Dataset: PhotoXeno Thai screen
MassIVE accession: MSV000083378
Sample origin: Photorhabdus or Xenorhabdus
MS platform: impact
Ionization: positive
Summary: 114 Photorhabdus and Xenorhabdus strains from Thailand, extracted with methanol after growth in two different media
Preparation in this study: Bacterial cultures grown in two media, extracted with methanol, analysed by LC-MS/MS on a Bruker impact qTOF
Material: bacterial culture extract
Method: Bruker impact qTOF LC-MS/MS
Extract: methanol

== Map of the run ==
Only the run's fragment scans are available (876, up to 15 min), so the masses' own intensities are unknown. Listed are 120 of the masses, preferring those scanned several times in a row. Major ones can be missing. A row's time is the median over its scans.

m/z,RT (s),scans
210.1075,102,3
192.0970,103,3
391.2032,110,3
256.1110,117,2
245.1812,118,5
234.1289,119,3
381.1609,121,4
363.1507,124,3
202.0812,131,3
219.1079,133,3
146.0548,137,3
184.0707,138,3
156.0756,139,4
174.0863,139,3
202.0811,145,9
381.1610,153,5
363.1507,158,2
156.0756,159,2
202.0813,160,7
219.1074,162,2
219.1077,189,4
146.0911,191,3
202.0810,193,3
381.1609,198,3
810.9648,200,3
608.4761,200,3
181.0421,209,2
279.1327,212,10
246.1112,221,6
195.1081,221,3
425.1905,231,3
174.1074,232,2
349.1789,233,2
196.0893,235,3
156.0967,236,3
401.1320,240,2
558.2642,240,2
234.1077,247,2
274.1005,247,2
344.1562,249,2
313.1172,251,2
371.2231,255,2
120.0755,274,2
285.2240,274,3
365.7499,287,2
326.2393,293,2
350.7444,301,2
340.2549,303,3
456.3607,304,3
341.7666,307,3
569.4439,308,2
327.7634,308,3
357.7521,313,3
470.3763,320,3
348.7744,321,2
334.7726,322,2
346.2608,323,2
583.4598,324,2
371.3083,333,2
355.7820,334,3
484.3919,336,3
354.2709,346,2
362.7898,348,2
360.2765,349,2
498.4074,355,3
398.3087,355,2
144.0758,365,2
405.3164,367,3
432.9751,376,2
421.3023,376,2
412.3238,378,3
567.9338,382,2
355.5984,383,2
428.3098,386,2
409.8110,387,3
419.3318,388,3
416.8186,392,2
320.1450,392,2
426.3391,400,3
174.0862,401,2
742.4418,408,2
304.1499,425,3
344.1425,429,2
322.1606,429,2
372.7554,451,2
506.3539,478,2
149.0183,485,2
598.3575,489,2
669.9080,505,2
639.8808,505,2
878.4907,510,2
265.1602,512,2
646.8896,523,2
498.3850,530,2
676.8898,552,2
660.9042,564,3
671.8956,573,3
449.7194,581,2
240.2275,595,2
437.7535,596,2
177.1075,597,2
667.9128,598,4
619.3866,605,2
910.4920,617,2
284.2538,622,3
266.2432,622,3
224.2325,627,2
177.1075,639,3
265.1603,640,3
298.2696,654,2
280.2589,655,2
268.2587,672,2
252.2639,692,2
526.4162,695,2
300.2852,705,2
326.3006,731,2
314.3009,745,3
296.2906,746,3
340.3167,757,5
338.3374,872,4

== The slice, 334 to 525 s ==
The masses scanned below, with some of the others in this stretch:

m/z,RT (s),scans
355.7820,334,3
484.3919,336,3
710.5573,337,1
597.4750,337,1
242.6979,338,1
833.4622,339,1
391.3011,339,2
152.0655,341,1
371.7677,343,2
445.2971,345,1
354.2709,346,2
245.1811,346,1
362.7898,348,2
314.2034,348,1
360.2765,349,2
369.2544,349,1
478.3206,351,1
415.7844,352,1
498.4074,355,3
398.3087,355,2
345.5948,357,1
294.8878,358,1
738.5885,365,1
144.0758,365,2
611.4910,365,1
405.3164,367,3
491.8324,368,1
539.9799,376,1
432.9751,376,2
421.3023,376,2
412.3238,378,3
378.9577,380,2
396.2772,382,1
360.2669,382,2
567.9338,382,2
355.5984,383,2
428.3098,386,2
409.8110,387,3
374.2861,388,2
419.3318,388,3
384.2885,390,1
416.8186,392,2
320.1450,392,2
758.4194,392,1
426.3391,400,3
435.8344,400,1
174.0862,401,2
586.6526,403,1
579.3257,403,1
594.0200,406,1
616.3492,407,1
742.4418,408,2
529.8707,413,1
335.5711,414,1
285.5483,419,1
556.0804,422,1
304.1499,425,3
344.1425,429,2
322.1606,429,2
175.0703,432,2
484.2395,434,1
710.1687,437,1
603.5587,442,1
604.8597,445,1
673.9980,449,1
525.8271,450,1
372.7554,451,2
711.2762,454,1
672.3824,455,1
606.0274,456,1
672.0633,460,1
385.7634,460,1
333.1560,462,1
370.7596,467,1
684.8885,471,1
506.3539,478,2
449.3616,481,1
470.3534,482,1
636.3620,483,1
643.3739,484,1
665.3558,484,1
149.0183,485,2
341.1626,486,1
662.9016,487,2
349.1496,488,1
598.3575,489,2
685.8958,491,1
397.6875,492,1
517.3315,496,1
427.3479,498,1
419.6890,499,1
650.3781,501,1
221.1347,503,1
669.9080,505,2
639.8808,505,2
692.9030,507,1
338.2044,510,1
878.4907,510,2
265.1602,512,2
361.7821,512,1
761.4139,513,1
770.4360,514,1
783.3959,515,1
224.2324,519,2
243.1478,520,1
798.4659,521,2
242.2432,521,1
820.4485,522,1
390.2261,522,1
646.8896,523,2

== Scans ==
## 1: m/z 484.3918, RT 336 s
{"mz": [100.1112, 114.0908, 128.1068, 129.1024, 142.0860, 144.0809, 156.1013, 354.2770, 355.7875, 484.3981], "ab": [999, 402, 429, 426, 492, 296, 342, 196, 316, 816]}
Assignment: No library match. Formula candidates: C28H54NO5+ 0.12. Low-mass fragments fit 100.1112 C6H14N+.

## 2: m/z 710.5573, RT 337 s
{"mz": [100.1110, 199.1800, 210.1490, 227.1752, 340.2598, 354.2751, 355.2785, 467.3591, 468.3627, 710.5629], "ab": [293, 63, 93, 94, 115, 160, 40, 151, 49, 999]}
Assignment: Tentative composition C36H72N9O5+.
Annotated peaks:
  100.1110: C6H14N+
  199.1800: C11H23N2O+
  210.1490: C12H20NO2+
  227.1752: C12H23N2O2+
  710.5629: precursor

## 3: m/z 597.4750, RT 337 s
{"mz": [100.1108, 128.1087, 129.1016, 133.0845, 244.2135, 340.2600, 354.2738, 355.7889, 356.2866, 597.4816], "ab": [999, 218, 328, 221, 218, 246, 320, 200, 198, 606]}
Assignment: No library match. No confident formula. Low-mass fragments fit 100.1108 C6H14N+.

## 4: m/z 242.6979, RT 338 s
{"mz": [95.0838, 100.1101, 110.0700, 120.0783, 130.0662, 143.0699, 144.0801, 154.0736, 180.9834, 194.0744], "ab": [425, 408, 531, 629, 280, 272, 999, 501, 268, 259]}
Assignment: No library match. No confident formula.

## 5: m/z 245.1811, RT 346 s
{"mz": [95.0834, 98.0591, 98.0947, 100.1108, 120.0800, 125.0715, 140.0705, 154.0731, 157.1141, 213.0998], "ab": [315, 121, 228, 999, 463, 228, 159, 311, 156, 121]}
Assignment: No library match. No confident formula.

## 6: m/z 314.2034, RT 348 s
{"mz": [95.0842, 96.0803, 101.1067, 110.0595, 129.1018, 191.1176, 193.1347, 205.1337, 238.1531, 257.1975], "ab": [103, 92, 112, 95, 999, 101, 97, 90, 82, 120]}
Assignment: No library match. No confident formula. Low-mass fragments fit 101.1067 C5H13N2+.

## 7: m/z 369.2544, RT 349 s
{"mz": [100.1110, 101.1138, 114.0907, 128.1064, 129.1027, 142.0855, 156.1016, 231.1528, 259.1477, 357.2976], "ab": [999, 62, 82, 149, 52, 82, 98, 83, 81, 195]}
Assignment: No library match. Formula candidates: C20H37N2O2S+ 0.19. Low-mass fragments fit 100.1110 C6H14N+.

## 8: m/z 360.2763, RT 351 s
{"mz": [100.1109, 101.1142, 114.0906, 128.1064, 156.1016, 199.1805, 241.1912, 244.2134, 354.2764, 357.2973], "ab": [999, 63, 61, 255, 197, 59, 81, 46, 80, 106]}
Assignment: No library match. Formula candidates: C19H38NO5+ 0.09. Low-mass fragments fit 100.1109 C6H14N+.

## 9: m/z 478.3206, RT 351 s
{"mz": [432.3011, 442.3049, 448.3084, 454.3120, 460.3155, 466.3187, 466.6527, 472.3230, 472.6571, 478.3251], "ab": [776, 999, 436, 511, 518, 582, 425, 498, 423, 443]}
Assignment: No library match. No confident formula. Neutral losses: CH2O to 448.3084.

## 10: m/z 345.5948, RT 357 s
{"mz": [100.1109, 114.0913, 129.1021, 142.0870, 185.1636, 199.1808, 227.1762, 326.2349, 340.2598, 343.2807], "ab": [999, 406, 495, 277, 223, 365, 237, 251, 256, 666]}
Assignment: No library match. No confident formula. Low-mass fragments fit 142.0870 C7H12NO2+, 100.1109 C6H14N+.

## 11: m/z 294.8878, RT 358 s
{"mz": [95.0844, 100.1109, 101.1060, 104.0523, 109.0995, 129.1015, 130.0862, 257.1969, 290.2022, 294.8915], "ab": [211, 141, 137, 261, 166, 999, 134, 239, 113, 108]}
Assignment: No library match. No confident formula.

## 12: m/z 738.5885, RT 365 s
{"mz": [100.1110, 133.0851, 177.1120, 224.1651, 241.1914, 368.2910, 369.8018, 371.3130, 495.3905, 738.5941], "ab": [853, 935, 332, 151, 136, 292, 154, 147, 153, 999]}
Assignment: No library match. Formula candidates: C43H80NO8+ 0.11. Low-mass fragments fit 100.1110 C6H14N+.

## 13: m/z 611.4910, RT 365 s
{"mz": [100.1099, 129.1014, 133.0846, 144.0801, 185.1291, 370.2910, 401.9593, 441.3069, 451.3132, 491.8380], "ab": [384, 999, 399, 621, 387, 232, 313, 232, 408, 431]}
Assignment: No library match. No confident formula. Low-mass fragments fit 100.1099 C6H14N+.

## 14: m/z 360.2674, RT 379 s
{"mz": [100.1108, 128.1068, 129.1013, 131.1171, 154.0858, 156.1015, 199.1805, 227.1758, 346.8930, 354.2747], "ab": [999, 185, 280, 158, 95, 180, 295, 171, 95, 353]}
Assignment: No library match. No confident formula. Low-mass fragments fit 100.1108 C6H14N+.

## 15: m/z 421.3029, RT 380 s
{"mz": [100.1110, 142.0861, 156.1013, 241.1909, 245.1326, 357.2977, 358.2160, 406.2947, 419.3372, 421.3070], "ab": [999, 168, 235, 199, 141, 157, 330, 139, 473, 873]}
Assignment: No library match. No confident formula. Low-mass fragments fit 100.1110 C6H14N+.

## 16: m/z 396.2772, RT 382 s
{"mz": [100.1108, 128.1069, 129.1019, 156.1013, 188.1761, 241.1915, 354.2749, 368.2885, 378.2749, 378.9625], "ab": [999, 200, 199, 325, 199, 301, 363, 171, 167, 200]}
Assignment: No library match. No confident formula. Low-mass fragments fit 100.1108 C6H14N+.

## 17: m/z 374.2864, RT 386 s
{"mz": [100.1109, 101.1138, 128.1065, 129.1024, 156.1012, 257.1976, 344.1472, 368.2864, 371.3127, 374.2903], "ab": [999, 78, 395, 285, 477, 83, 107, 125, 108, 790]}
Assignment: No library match. Formula candidates: C20H40NO5+ 0.43. Low-mass fragments fit 100.1109 C6H14N+.

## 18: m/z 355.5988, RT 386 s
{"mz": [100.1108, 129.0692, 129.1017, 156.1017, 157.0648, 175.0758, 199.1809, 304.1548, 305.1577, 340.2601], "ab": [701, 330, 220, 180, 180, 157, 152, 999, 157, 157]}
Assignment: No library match. No confident formula. Low-mass fragments fit 100.1108 C6H14N+.

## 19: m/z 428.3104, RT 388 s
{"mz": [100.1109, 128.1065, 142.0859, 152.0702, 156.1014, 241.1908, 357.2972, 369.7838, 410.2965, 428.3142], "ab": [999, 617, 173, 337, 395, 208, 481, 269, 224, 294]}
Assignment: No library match. No confident formula. Low-mass fragments fit 100.1109 C6H14N+.

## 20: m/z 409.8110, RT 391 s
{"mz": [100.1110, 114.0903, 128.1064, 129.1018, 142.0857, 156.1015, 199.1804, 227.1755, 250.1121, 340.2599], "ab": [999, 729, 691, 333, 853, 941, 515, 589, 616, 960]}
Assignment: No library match. No confident formula. Low-mass fragments fit 100.1110 C6H14N+.

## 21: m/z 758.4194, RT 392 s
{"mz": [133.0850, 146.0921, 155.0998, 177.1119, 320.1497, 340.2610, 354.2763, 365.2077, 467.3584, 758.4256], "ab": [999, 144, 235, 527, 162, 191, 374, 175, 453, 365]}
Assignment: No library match. Formula candidates: C45H60NO9+ 0.13.

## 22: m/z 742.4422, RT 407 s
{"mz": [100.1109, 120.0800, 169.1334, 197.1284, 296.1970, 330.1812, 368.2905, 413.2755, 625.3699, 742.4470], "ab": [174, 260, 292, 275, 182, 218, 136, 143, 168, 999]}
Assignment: C38H60N7O8+; most likely C38H59N7O8 as [M+H]+. No structure assigned. Class: Peptidomimetics.
Possible structures for C38H59N7O8 [M+H]+ (probability):
  CC(C)C(N)C(=O)NC1C(=O)NC(Cc2ccccc2)C(=O)N2CCCC2C(=O)NC(C(C)C)C(=O)NC(C(C)C)C(=O)NC(C(C)C)C(=O)OC1C (in silico) (0.14)
  not listed (0.86)
Annotated peaks:
  100.1109: C6H14N+
  120.0800: C8H10N+
  169.1334: C9H17N2O+
  197.1284: C10H17N2O2+
  742.4470: precursor

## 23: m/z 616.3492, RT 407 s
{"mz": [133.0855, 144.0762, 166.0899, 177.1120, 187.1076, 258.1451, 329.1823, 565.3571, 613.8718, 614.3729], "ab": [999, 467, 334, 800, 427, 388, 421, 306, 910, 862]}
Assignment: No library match. No confident formula.

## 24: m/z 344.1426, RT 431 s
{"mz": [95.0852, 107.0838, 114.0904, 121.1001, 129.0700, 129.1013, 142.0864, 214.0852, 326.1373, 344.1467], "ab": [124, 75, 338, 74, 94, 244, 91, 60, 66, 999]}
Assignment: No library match. No confident formula.

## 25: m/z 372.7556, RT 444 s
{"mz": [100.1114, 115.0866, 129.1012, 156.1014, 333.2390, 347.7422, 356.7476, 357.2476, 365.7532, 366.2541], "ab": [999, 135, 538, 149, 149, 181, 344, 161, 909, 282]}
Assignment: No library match. No confident formula. Low-mass fragments fit 115.0866 C5H11N2O+, 100.1114 C6H14N+.

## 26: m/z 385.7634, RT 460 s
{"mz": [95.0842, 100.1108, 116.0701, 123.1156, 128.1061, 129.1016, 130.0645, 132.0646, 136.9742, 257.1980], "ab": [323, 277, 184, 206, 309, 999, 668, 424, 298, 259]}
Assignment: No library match. No confident formula. Low-mass fragments fit 116.0701 C5H10NO2+, 100.1108 C6H14N+.

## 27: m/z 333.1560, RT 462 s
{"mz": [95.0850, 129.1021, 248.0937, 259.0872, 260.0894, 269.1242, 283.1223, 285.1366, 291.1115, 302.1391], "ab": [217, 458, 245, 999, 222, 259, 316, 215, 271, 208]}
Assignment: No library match. Formula candidates: C21H21N2O2+ 0.15. Neutral losses: C3H6 to 291.1115.

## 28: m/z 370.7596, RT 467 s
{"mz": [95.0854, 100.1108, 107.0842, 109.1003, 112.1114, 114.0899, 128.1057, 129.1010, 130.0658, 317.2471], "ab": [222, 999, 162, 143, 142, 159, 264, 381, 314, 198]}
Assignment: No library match. No confident formula. Low-mass fragments fit 112.1114 C7H14N+, 100.1108 C6H14N+.

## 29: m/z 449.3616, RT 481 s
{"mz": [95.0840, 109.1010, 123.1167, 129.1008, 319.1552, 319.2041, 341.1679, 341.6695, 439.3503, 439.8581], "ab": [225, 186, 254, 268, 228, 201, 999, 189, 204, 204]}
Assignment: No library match. No confident formula. Low-mass fragments fit 123.1167 C9H15+.

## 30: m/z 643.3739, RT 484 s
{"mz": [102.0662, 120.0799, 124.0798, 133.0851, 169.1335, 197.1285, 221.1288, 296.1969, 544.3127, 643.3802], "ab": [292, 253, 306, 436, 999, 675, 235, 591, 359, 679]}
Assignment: C33H51N6O7+; most likely C33H50N6O7 as [M+H]+. No structure assigned. Class: Carboxylic acids and derivatives.
Annotated peaks:
  102.0662: C3H8N3O+
  120.0799: C8H10N+
  169.1335: C9H17N2O+
  197.1285: C10H17N2O2+
  544.3127: C28H42N5O6+ loss of C5H9NO
  643.3802: precursor

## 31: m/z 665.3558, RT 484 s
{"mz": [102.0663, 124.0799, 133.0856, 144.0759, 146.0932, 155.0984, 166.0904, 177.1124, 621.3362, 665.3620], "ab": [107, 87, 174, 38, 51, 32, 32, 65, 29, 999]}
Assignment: Appears at about the same time as scan 30, and the two masses fit one molecule, C33H50N6O7, as [M+H]+ there and [M+Na]+ here. That would make the ion C33H50N6NaO7+.
Annotated peaks:
  102.0663: C3H8N3O+
  665.3620: precursor

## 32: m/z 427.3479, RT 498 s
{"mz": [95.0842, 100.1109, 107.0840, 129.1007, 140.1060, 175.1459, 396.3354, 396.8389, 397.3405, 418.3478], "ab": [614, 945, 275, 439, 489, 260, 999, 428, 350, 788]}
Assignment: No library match. No confident formula. Low-mass fragments fit 100.1109 C6H14N+.

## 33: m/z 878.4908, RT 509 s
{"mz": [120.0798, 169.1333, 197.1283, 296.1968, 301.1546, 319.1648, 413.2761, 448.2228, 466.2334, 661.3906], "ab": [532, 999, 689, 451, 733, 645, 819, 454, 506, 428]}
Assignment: C46H68N7O10+; most likely C46H67N7O10 as [M+H]+. No structure assigned.
Annotated peaks:
  120.0798: C8H10N+
  169.1333: C9H17N2O+
  197.1283: C10H17N2O2+

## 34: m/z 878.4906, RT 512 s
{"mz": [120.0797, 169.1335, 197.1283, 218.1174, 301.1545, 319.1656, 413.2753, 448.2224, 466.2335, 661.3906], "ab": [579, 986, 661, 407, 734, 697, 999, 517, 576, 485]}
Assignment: C46H68N7O10+; most likely C46H67N7O10 as [M+H]+. No structure assigned.
Annotated peaks:
  120.0797: C8H10N+
  169.1335: C9H17N2O+
  197.1283: C10H17N2O2+
  218.1174: C13H16NO2+

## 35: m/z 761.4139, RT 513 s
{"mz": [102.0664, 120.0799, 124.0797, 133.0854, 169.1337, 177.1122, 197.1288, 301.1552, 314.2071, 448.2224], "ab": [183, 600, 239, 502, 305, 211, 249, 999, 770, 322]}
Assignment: Likely xentrivalpeptide Q, CC(C)C(NC(=O)Cc1ccccc1)C(=O)NC1C(=O)NC(Cc2ccccc2)C(=O)N2CCCC2C(=O)NC(C(C)C)C(=O)NC(C(C)C)C(=O)OC1C or a close isomer (C41H56N6O8, [M+H]+).
Possible structures for C41H56N6O8 [M+H]+ (probability):
  xentrivalpeptide Q, CC(C)C(NC(=O)Cc1ccccc1)C(=O)NC1C(=O)NC(Cc2ccccc2)C(=O)N2CCCC2C(=O)NC(C(C)C)C(=O)NC(C(C)C)C(=O)OC1C (0.24)
  not listed (0.76)
Annotated peaks:
  102.0664: C3H8N3O+
  120.0799: C8H10N+
  169.1337: C9H17N2O+
  197.1288: C10H17N2O2+

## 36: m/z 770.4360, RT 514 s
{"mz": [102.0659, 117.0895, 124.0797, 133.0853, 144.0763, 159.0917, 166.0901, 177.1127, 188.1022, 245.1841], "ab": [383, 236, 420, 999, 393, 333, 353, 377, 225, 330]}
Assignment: Tentative composition C39H60N7O9+. This scan alone may not settle the call.
Annotated peaks:
  102.0659: C3H8N3O+
  159.0917: C10H11N2+
  188.1022: C7H14N3O3+
  245.1841: C12H25N2O3+

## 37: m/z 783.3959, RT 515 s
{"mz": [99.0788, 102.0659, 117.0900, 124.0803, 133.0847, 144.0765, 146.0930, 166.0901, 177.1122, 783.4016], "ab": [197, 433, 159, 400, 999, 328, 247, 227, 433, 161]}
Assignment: Comes out with scan 35, and the two masses fit one molecule, C41H56N6O8, as [M+H]+ there and [M+Na]+ here. [M+Na]+ of C41H56N6O8; a weak lead is xentrivalpeptide Q, CC(C)C(NC(=O)Cc1ccccc1)C(=O)NC1C(=O)NC(Cc2ccccc2)C(=O)N2CCCC2C(=O)NC(C(C)C)C(=O)NC(C(C)C)C(=O)OC1C or something close to it. This ion alone may not settle the call.
Annotated peaks:
  99.0788: C6H11O+
  102.0659: C3H8N3O+
  117.0900: C6H13O2+
  783.4016: precursor

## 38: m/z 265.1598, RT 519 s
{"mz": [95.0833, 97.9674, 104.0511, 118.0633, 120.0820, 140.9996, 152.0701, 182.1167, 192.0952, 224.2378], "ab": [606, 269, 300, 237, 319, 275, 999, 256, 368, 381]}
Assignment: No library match. No confident formula.

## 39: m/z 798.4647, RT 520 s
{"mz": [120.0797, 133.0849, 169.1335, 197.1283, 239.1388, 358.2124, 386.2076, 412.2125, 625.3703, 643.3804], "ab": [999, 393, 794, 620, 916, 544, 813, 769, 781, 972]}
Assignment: [M+H]+ of C41H63N7O9; a weak lead is Xentrivalpeptide C, CCC(=O)NC(C(=O)NC1C(=O)NC(Cc2ccccc2)C(=O)N2CCCC2C(=O)NC(C(C)C)C(=O)NC(C(C)C)C(=O)NC(C(C)C)C(=O)OC1C)C(C)C or something close to it.
Possible structures for C41H63N7O9 [M+H]+ (probability):
  Xentrivalpeptide C, CCC(=O)NC(C(=O)NC1C(=O)NC(Cc2ccccc2)C(=O)N2CCCC2C(=O)NC(C(C)C)C(=O)NC(C(C)C)C(=O)NC(C(C)C)C(=O)OC1C)C(C)C (0.26)
  CC(=O)NC(CC(C)C)C(=O)NC1C(=O)NC(Cc2ccccc2)C(=O)N2CCCC2C(=O)NC(C(C)C)C(=O)NC(C(C)C)C(=O)NC(C(C)C)C(=O)OC1C (in silico) (0.03)
  not listed (0.71)
Annotated peaks:
  120.0797: C8H10N+
  169.1335: C9H17N2O+
  197.1283: C10H17N2O2+

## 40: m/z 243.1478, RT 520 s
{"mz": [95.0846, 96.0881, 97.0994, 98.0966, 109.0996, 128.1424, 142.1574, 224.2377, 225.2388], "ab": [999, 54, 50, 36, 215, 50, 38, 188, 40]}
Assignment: Tentative composition C15H19N2O+. This scan alone may not settle the call.
Annotated peaks:
  95.0846: C7H11+
  97.0994: C7H13+
  109.0996: C8H13+

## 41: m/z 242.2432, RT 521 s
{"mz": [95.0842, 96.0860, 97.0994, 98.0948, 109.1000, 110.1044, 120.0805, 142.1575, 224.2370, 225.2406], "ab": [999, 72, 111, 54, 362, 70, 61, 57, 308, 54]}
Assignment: C15H32NO+; most likely C15H31NO as [M+H]+. No structure assigned. This scan alone may not settle the call.
Annotated peaks:
  95.0842: C7H11+
  97.0994: C7H13+
  98.0948: C6H12N+
  109.1000: C8H13+
  142.1575: C9H20N+
  224.2370: C15H30N+ loss of H2O

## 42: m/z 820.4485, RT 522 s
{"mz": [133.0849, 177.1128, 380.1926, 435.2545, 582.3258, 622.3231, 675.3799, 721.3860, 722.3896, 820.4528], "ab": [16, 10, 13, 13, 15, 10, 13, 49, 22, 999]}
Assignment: Elutes with scan 39, and together they fit one molecule, C41H63N7O9, as [M+H]+ there and [M+Na]+ here. [M+Na]+ of C41H63N7O9; a weak lead is Xentrivalpeptide C, CCC(=O)NC(C(=O)NC1C(=O)NC(Cc2ccccc2)C(=O)N2CCCC2C(=O)NC(C(C)C)C(=O)NC(C(C)C)C(=O)NC(C(C)C)C(=O)OC1C)C(C)C or something close to it. This ion alone may not settle the call.

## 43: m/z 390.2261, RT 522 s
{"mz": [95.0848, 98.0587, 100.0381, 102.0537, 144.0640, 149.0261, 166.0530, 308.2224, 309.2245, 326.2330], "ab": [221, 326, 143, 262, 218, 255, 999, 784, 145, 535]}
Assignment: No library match. Formula candidates: C19H36NO5S+ 0.16. Low-mass fragments fit 102.0537 C4H8NO2+.

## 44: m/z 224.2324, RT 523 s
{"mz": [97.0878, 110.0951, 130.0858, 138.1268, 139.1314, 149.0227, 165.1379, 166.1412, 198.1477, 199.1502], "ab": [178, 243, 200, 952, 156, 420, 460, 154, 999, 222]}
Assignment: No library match. No confident formula.

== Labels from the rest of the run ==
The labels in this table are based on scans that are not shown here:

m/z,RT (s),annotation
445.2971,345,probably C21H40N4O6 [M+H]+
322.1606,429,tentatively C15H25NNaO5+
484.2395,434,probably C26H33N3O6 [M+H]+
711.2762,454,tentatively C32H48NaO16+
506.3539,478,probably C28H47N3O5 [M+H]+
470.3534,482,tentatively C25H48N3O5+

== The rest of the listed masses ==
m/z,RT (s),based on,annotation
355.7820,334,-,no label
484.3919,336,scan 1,no label
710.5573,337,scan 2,tentatively C36H72N9O5+
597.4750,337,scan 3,no label
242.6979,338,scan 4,no label
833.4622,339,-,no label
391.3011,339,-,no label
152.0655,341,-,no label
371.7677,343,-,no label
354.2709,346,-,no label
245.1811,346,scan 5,no label
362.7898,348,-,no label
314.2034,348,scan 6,no label
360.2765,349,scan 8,no label
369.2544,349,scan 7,no label
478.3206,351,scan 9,no label
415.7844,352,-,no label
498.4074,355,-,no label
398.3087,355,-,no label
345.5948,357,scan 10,no label
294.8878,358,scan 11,no label
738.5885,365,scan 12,no label
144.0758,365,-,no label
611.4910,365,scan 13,no label
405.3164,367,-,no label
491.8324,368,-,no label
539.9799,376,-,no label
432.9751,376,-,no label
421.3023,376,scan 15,no label
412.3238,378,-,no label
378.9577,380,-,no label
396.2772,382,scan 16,no label
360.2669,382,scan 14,no label
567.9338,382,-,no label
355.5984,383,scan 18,no label
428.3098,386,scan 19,no label
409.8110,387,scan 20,no label
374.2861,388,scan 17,no label
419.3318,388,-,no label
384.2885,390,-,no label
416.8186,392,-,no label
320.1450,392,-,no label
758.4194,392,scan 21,no label
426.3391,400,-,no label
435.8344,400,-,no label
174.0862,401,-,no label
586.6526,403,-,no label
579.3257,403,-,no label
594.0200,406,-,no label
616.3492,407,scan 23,no label
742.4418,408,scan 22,probably C38H59N7O8 [M+H]+
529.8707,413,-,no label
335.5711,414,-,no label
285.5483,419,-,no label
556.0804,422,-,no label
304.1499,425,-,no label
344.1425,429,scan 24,no label
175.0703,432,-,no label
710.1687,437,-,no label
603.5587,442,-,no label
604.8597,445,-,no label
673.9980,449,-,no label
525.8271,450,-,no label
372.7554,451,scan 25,no label
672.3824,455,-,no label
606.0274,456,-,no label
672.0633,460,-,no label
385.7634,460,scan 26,no label
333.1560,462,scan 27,no label
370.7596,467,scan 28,no label
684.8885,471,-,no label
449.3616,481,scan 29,no label
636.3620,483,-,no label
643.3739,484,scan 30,probably C33H50N6O7 [M+H]+
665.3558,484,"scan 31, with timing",probably [M+Na]+ of the molecule that gives 643.3739 (C33H50N6O7)
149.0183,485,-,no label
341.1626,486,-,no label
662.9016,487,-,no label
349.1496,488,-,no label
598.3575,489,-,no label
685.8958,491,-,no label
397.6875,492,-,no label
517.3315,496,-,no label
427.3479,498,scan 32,no label
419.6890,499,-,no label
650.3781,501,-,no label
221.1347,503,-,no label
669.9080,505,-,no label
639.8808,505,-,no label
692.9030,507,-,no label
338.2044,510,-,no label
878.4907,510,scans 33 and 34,probably C46H67N7O10 [M+H]+
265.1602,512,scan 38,no label
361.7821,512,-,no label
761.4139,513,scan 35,"likely xentrivalpeptide Q or an isomer, C41H56N6O8 [M+H]+"
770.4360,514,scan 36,tentatively C39H60N7O9+
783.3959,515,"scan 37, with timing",probably [M+Na]+ of the molecule that gives 761.4139 (likely xentrivalpeptide Q or an isomer)
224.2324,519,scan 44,no label
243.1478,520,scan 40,tentatively C15H19N2O+
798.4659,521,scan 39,"tentatively Xentrivalpeptide C or an isomer, C41H63N7O9 [M+H]+"
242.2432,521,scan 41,probably C15H31NO [M+H]+
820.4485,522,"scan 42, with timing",probably [M+Na]+ of the molecule that gives 798.4659 (tentatively Xentrivalpeptide C or an isomer)
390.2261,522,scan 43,no label
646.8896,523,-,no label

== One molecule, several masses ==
- At 484 s, 2 masses probably come from one molecule, C33H50N6O7: 643.3739 [M+H]+ and 665.3558 [M+Na]+.
- At 513 s, 2 masses probably come from one molecule, likely xentrivalpeptide Q or an isomer (C41H56N6O8): 761.4139 [M+H]+ and 783.3959 [M+Na]+.
- At 521 s, 2 masses probably come from one molecule, tentatively Xentrivalpeptide C or an isomer (C41H63N7O9): 798.4659 [M+H]+ and 820.4485 [M+Na]+.